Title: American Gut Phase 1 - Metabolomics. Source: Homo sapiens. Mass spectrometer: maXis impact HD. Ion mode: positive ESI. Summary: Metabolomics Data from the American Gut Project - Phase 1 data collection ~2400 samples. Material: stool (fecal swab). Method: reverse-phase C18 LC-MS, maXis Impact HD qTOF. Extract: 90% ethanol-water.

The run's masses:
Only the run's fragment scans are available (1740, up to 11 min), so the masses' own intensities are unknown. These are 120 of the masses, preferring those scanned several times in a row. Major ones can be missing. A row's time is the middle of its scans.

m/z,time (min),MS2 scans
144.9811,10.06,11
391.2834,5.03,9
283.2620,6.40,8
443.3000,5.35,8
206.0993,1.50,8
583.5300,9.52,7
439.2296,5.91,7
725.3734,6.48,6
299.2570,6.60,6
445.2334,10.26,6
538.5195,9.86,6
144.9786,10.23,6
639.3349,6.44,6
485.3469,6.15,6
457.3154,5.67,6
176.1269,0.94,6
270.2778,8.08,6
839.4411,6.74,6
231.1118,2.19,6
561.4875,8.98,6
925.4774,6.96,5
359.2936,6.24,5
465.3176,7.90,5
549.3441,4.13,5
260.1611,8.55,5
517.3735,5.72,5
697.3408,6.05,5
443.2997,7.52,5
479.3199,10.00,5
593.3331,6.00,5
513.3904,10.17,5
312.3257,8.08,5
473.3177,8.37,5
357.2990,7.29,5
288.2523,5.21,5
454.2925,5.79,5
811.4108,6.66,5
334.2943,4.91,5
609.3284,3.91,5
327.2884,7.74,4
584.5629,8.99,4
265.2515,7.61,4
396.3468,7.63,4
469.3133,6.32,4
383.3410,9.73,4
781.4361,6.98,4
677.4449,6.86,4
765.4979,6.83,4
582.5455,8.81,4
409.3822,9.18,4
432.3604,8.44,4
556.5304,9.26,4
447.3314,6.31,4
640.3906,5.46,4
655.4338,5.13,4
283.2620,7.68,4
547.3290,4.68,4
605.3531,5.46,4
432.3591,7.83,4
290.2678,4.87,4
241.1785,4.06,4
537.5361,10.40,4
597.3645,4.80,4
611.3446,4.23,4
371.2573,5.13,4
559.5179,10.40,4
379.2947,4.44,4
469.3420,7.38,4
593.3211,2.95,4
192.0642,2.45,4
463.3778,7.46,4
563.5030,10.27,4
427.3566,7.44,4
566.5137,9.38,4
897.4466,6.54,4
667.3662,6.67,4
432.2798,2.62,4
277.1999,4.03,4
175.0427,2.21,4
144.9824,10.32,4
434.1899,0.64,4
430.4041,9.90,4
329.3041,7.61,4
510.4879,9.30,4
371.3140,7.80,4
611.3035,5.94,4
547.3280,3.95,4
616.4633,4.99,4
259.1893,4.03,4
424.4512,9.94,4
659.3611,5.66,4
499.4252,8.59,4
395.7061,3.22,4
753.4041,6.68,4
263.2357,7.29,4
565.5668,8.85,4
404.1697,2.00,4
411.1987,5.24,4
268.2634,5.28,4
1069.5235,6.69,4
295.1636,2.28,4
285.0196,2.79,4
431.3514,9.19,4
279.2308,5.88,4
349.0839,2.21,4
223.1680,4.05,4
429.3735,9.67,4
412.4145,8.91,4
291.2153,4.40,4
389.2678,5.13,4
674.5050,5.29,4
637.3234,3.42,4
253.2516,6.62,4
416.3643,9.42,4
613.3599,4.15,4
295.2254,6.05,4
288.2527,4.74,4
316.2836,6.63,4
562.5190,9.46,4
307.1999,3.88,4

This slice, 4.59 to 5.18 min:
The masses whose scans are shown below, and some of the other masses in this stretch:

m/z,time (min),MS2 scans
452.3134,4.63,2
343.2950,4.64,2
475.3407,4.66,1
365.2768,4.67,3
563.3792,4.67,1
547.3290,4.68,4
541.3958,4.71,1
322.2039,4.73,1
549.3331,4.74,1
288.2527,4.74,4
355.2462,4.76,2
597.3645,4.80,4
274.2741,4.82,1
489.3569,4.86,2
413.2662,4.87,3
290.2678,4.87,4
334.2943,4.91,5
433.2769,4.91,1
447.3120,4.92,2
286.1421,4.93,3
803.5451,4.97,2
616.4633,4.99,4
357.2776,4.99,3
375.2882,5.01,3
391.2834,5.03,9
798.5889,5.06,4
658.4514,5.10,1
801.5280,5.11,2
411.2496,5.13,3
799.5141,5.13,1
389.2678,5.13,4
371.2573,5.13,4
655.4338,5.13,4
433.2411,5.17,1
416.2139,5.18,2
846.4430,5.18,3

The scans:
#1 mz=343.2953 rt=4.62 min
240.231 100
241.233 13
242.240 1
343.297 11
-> Composition C19H39N2O3+; not identified further. Estimated probability 1.00. Class: Carboxylic acids and derivatives.
Peaks: 240.231 C15H30NO+; 343.297 C19H39N2O3+ precursor

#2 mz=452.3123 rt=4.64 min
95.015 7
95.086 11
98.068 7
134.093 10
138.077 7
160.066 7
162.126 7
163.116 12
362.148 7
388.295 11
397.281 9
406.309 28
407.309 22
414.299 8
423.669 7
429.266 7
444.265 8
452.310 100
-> Tentative composition C22H47NO6P+.

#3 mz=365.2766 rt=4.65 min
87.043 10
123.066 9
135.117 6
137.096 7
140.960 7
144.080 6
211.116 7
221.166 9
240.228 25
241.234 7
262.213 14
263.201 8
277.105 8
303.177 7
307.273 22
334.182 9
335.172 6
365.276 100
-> Tentative composition C19H38N2NaO3+.

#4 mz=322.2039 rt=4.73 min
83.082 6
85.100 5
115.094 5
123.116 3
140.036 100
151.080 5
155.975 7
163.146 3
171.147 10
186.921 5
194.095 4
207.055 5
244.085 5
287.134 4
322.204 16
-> Ion C15H32NO4S+, likely [M+H]+ of C15H31NO4S; structure open. Estimated probability 0.86. Class: Fatty Acyls.
Peaks: 85.100 C6H13+; 140.036 C3H10NO3S+; 322.204 C15H32NO4S+ precursor
Candidates for C15H31NO4S [M+H]+, with the chance of each: 2-[dodecanoyl(methyl)amino]ethanesulfonic acid, CCCCCCCCCCCC(=O)N(C)CCS(=O)(=O)O 0.13; 3-(dodecanoylamino)propane-1-sulfonic acid, CCCCCCCCCCCC(=O)NCCCS(=O)(=O)O 0.12; something else 0.75

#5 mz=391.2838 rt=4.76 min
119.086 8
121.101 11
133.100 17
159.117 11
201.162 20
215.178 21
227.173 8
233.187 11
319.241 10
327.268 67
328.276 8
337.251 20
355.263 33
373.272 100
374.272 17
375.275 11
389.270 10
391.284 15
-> Composition C24H39O4+; not identified further. Estimated probability 1.00. Class: Steroids and steroid derivatives.
Peaks: 121.101 C9H13+; 133.100 C10H13+; 159.117 C12H15+; 201.162 C15H21+; 215.178 C16H23+; 233.187 C16H25O+; 319.241 C24H31+; 327.268 C23H35O+ (CH2O2 + H2O lost); 337.251 C24H33O+ (3 H2O lost); 355.263 C24H35O2+ (2 H2O lost); 373.272 C24H37O3+ (H2O lost); 391.284 C24H39O4+ precursor

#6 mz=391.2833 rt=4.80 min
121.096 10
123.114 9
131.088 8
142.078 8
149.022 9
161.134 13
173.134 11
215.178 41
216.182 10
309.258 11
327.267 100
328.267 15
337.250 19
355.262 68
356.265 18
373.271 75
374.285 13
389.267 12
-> Composition C24H39O4+; not identified further. Estimated probability 1.00. Class: Steroids and steroid derivatives.
Peaks: 149.022 C8H5O3+; 215.178 C16H23+; 309.258 C23H33+; 327.267 C23H35O+ (CH2O2 + H2O lost); 337.250 C24H33O+ (3 H2O lost); 355.262 C24H35O2+ (2 H2O lost); 373.271 C24H37O3+ (H2O lost)

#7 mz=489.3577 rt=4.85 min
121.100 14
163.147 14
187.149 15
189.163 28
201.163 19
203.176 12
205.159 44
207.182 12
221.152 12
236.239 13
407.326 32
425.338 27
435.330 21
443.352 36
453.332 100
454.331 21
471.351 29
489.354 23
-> Composition C30H49O5+; not identified further. Estimated probability 1.00. Class: Prenol lipids.
Peaks: 121.100 C9H13+; 163.147 C12H19+; 189.163 C14H21+; 201.163 C15H21+; 221.152 C14H21O2+; 407.326 C29H43O+; 425.338 C29H45O2+ (CH2O2 + H2O lost); 443.352 C29H47O3+ (CH2O2 lost); 453.332 C30H45O3+ (2 H2O lost); 489.354 C30H49O5+ precursor
Candidates for C30H48O5 [M+H]+, with the chance of each: Asiatic Acid, CC1CCC2(C(=O)O)CCC3(C)C(=CCC4C5(C)CC(O)C(O)C(C)(CO)C5CCC43C)C2C1C 0.11; euscaphic acid, CC1CCC2(C(=O)O)CCC3(C)C(=CCC4C5(C)CC(O)C(O)C(C)(C)C5CCC43C)C2C1(C)O 0.07; Caulophyllogenin, CC1(C)CCC2(C(=O)O)C(O)CC3(C)C(=CCC4C5(C)CCC(O)C(C)(CO)C5CCC43C)C2C1 0.04; something else 0.78

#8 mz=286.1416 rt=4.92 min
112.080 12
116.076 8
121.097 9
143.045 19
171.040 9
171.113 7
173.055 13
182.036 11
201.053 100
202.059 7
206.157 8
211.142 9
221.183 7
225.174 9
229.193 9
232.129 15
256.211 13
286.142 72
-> Composition C17H20NO3+; not identified further. Estimated probability 0.93. Class: Benzodioxoles.
Peaks: 201.053 C12H9O3+ (C5H11N lost); 286.142 C17H20NO3+ precursor

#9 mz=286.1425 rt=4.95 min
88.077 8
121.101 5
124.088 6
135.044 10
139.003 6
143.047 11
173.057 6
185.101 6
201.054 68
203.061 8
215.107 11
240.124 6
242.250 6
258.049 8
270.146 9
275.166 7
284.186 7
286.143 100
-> Composition C17H20NO3+; not identified further. Estimated probability 1.00. Class: Benzodioxoles.
Peaks: 121.101 C9H13+; 135.044 C8H7O2+; 143.047 C10H7O+; 173.057 C11H9O2+; 201.054 C12H9O3+ (C5H11N lost); 286.143 C17H20NO3+ precursor

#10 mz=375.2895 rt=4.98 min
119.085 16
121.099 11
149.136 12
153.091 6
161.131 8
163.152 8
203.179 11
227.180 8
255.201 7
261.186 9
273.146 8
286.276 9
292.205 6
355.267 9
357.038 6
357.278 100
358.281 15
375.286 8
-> Composition C24H39O3+; not identified further. Estimated probability 0.98. Class: Steroids and steroid derivatives.
Peaks: 119.085 C9H11+; 121.099 C9H13+; 153.091 C9H13O2+; 161.131 C12H17+; 203.179 C15H23+; 357.278 C24H37O2+ (H2O lost); 375.286 C24H39O3+ precursor

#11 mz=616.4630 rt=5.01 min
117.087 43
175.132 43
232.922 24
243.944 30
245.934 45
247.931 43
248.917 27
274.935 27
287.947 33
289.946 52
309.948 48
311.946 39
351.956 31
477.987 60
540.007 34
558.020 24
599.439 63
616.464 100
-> Tentative composition C30H66NO11+. This scan alone may not settle the call. Some main peaks are unassigned, so the spectrum may be mixed.

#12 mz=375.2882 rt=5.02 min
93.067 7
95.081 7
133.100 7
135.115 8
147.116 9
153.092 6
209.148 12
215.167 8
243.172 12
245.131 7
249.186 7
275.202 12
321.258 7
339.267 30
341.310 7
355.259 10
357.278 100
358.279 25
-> Composition C24H39O3+; not identified further. Estimated probability 1.00. Class: Steroids and steroid derivatives.
Peaks: 133.100 C10H13+; 135.115 C10H15+; 147.116 C11H15+; 243.172 C17H23O+; 339.267 C24H35O+ (2 H2O lost); 357.278 C24H37O2+ (H2O lost)

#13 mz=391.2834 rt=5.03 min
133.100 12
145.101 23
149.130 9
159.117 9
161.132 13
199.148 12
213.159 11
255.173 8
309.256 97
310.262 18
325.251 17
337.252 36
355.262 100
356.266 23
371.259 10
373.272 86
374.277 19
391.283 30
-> Level 3: C24H38O4 | [M+H]+ | 12-Ketolithocholic acid or isomer | CC(CCC(=O)O)C1CCC2C3CCC4CC(O)CCC4(C)C3CC(=O)C12C. Class: Steroids and steroid derivatives.
Peaks: 145.101 C11H13+; 161.132 C12H17+; 309.256 C23H33+; 337.252 C24H33O+ (3 H2O lost); 355.262 C24H35O2+ (2 H2O lost); 373.272 C24H37O3+ (H2O lost); 391.283 C24H39O4+ precursor

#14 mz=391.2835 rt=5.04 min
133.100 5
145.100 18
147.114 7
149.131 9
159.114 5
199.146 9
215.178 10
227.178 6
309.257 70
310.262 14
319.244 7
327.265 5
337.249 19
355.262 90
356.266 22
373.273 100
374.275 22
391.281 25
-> [M+H]+ of 12-Ketolithocholic acid (C24H38O4); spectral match. CC(CCC(=O)O)C1CCC2C3CCC4CC(O)CCC4(C)C3CC(=O)C12C. (Lipids and lipid-like molecules > Steroids and steroid derivatives).
Peaks: 145.100 C11H13+; 149.131 C11H17+; 199.146 C15H19+; 215.178 C16H23+; 227.178 C17H23+; 309.257 C23H33+; 327.265 C23H35O+ (CH2O2 + H2O lost); 337.249 C24H33O+ (3 H2O lost); 355.262 C24H35O2+ (2 H2O lost); 373.273 C24H37O3+ (H2O lost); 391.281 C24H39O4+ precursor

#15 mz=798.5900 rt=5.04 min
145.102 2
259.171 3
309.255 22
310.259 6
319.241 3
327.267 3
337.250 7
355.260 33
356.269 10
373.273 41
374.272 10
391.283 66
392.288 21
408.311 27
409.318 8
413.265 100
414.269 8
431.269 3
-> Appears at about the same time as scan 14, and the two masses fit one molecule, C24H38O4, as [M+H]+ there and [2M+NH4]+ here. So this ion is probably C48H80NO8+.
Peaks: 309.255 C23H33+; 337.250 C24H33O+; 355.260 C24H35O2+; 391.283 C24H39O4+; 408.311 C24H42NO4+; 413.265 C26H37O4+

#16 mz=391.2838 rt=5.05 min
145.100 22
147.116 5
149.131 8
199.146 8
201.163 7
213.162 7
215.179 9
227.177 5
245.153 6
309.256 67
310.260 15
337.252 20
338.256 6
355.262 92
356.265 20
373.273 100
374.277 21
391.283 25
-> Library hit: 12-Ketolithocholic acid; C24H38O4; [M+H]+; OC(=O)CCC(C)C1CCC2C3CCC4CC(O)CCC4(C)C3CC(=O)C12C. (Lipids and lipid-like molecules > Steroids and steroid derivatives).
Peaks: 145.100 C11H13+; 149.131 C11H17+; 199.146 C15H19+; 201.163 C15H21+; 213.162 C16H21+; 215.179 C16H23+; 227.177 C17H23+; 245.153 C16H21O2+; 309.256 C23H33+; 337.252 C24H33O+ (3 H2O lost); 355.262 C24H35O2+ (2 H2O lost); 373.273 C24H37O3+ (H2O lost); 391.283 C24H39O4+ precursor

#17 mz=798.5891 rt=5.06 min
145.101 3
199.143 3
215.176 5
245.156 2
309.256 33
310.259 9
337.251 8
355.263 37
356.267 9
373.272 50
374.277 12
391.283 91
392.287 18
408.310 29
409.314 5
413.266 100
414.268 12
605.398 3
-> Appears at about the same time as scan 14, and together they fit one molecule, C24H38O4, as [M+H]+ there and [2M+NH4]+ here. So this ion is probably C48H80NO8+.
Peaks: 309.256 C23H33+; 337.251 C24H33O+; 355.263 C24H35O2+; 373.272 C24H37O3+; 391.283 C24H39O4+; 408.310 C24H42NO4+; 413.266 C26H37O4+

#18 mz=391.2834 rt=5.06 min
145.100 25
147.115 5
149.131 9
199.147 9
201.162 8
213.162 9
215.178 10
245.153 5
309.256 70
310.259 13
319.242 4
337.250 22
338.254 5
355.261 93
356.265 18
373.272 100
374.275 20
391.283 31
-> [M+H]+ of C24H38O4. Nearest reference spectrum 12-Ketolithocholic acid, OC(=O)CCC(C)C1CCC2C3CCC4CC(O)CCC4(C)C3CC(=O)C12C; the fit is partial, so an isomer is as likely. Belongs to Lipids and lipid-like molecules > Steroids and steroid derivatives.
Peaks: 145.100 C11H13+; 149.131 C11H17+; 199.147 C15H19+; 201.162 C15H21+; 213.162 C16H21+; 215.178 C16H23+; 245.153 C16H21O2+; 309.256 C23H33+; 319.242 C24H31+; 337.250 C24H33O+ (3 H2O lost); 355.261 C24H35O2+ (2 H2O lost); 373.272 C24H37O3+ (H2O lost); 391.283 C24H39O4+ precursor

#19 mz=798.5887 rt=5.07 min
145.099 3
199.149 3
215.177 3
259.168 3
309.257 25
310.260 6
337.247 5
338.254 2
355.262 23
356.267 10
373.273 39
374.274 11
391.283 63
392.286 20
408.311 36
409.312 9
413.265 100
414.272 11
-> Elutes with scan 14, and together they fit one molecule, C24H38O4, as [M+H]+ there and [2M+NH4]+ here. The ion is then C48H80NO8+.
Peaks: 309.257 C23H33+; 355.262 C24H35O2+; 413.265 C26H37O4+

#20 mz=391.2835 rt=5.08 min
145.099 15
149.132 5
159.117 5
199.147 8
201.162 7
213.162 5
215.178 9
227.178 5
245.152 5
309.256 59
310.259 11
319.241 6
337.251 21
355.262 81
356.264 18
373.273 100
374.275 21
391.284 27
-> [M+H]+ of 12-Ketolithocholic acid (C24H38O4); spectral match. CC(CCC(=O)O)C1CCC2C3CCC4CC(O)CCC4(C)C3CC(=O)C12C. Belongs to Lipids and lipid-like molecules > Steroids and steroid derivatives.
Peaks: 145.099 C11H13+; 149.132 C11H17+; 199.147 C15H19+; 201.162 C15H21+; 213.162 C16H21+; 215.178 C16H23+; 227.178 C17H23+; 245.152 C16H21O2+; 309.256 C23H33+; 319.241 C24H31+; 337.251 C24H33O+ (3 H2O lost); 355.262 C24H35O2+ (2 H2O lost); 373.273 C24H37O3+ (H2O lost); 391.284 C24H39O4+ precursor

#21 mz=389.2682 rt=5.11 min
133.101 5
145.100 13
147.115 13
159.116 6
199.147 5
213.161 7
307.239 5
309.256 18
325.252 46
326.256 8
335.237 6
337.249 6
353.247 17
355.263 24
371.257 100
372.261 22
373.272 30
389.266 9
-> Composition C24H37O4+; not identified further. Estimated probability 1.00. Class: Steroids and steroid derivatives.
Peaks: 133.101 C10H13+; 145.100 C11H13+; 147.115 C11H15+; 159.116 C12H15+; 199.147 C15H19+; 213.161 C16H21+; 307.239 C23H31+; 309.256 C23H33+ (CH4O4 lost); 325.252 C23H33O+ (CH2O2 + H2O lost); 353.247 C24H33O2+ (2 H2O lost); 371.257 C24H35O3+ (H2O lost); 389.266 C24H37O4+ precursor

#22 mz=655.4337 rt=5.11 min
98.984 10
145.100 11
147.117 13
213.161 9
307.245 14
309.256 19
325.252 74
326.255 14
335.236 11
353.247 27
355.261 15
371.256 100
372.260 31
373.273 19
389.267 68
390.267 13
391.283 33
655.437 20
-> Fragments with one fitting formula: 147.117 C11H15+, 145.100 C11H13+.

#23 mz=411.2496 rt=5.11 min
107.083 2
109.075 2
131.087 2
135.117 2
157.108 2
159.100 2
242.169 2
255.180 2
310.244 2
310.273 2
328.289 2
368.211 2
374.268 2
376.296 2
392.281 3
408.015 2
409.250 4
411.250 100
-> Tentative composition C24H36NaO4+. This scan alone may not settle the call.

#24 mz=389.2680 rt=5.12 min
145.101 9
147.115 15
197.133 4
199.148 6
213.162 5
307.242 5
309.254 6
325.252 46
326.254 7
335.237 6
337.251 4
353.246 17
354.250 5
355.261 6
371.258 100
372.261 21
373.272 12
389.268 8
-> Composition C24H37O4+; not identified further. Estimated probability 1.00. Class: Steroids and steroid derivatives.
Peaks: 145.101 C11H13+; 147.115 C11H15+; 199.148 C15H19+; 213.162 C16H21+; 307.242 C23H31+; 309.254 C23H33+ (CH4O4 lost); 325.252 C23H33O+ (CH2O2 + H2O lost); 335.237 C24H31O+ (3 H2O lost); 353.246 C24H33O2+ (2 H2O lost); 371.258 C24H35O3+ (H2O lost); 389.268 C24H37O4+ precursor

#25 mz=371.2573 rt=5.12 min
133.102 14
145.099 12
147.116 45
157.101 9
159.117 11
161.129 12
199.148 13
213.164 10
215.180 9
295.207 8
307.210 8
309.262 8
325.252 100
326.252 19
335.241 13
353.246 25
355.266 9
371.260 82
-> Precursor loses H2O to 353.246, CH2O2 to 325.252. Fragments with one fitting formula: 159.117 C12H15+, 157.101 C12H13+, 147.116 C11H15+.

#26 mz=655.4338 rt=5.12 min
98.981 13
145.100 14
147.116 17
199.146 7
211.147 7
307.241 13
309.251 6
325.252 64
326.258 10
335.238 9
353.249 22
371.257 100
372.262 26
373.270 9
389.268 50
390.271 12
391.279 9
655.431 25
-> Fragments with one fitting formula: 147.116 C11H15+, 145.100 C11H13+. Formula candidates: C36H64O8P+, score 0.16.

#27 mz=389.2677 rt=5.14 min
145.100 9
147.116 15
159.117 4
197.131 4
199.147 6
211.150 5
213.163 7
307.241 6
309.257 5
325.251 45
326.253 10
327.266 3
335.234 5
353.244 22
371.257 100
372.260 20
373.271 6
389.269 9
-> Composition C24H37O4+; not identified further. Estimated probability 1.00. Class: Steroids and steroid derivatives.
Peaks: 145.100 C11H13+; 147.116 C11H15+; 159.117 C12H15+; 199.147 C15H19+; 213.163 C16H21+; 307.241 C23H31+; 309.257 C23H33+ (CH4O4 lost); 325.251 C23H33O+ (CH2O2 + H2O lost); 335.234 C24H31O+ (3 H2O lost); 353.244 C24H33O2+ (2 H2O lost); 371.257 C24H35O3+ (H2O lost); 389.269 C24H37O4+ precursor

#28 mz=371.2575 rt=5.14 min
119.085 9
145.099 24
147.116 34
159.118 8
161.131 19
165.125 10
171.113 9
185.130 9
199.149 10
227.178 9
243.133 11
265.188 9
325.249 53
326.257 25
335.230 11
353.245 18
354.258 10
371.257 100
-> Composition C24H35O3+; not identified further. Estimated probability 1.00. Class: Steroids and steroid derivatives.
Peaks: 119.085 C9H11+; 145.099 C11H13+; 147.116 C11H15+; 161.131 C12H17+; 165.125 C11H17O+; 185.130 C14H17+; 227.178 C17H23+; 325.249 C23H33O+ (CH2O2 lost); 353.245 C24H33O2+ (H2O lost); 371.257 C24H35O3+ precursor

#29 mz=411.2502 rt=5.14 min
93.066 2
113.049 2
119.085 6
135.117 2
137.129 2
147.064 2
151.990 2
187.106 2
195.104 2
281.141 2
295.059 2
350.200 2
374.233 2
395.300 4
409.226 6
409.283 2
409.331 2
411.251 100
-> Tentative composition C24H36NaO4+. This scan alone may not settle the call.

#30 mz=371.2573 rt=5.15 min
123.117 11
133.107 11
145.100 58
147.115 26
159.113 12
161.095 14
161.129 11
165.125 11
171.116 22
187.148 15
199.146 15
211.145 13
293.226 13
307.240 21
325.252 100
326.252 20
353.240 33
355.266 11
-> Precursor loses CH2O2 to 325.252, CH2O2 + H2O to 307.240. Fragments with one fitting formula: 171.116 C13H15+, 147.115 C11H15+, 145.100 C11H13+.

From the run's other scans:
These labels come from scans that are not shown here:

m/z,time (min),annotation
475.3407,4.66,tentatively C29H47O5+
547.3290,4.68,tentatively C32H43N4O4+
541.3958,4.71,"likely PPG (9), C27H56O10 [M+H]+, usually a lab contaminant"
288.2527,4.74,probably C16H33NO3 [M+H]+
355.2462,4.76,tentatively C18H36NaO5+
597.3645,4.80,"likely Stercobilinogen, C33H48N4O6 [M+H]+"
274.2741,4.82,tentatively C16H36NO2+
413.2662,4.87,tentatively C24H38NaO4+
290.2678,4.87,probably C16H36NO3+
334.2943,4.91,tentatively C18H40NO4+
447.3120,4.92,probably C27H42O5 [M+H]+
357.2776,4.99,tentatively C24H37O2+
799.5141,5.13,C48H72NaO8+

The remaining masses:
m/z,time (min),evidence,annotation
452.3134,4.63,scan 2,tentatively C22H47NO6P+
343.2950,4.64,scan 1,C19H39N2O3+
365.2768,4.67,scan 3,tentatively C19H38N2NaO3+
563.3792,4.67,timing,"probably [M+Na]+ of the molecule that gives 541.3958 (likely PPG (9)), usually a lab contaminant"
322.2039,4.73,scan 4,probably C15H31NO4S [M+H]+
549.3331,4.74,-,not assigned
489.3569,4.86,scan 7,C30H49O5+
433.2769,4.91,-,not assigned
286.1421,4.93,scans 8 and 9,C17H20NO3+
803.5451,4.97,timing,probably [2M+Na]+ of the molecule that gives 391.2834 (putatively 12-Ketolithocholic acid)
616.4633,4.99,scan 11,tentatively C30H66NO11+ (the spectrum may be mixed)
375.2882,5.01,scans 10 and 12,C24H39O3+
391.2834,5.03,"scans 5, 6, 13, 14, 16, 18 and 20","putatively 12-Ketolithocholic acid, C24H38O4 [M+H]+"
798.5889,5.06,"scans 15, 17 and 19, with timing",probably [2M+NH4]+ of the molecule that gives 391.2834 (putatively 12-Ketolithocholic acid)
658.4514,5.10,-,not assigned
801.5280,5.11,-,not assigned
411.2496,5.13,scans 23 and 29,tentatively C24H36NaO4+
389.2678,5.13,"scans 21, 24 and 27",C24H37O4+
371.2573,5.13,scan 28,C24H35O3+
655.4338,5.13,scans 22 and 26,not assigned
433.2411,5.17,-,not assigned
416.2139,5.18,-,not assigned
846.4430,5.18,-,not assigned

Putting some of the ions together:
- At 4.71 min, 2 masses probably come from one molecule, likely PPG (9) (C27H56O10), usually a lab contaminant: 541.3958 [M+H]+ and 563.3792 [M+Na]+.
- At 5.03 min, 3 masses probably come from one molecule, putatively 12-Ketolithocholic acid (C24H38O4): 391.2834 [M+H]+, 803.5451 [2M+Na]+ and 798.5889 [2M+NH4]+.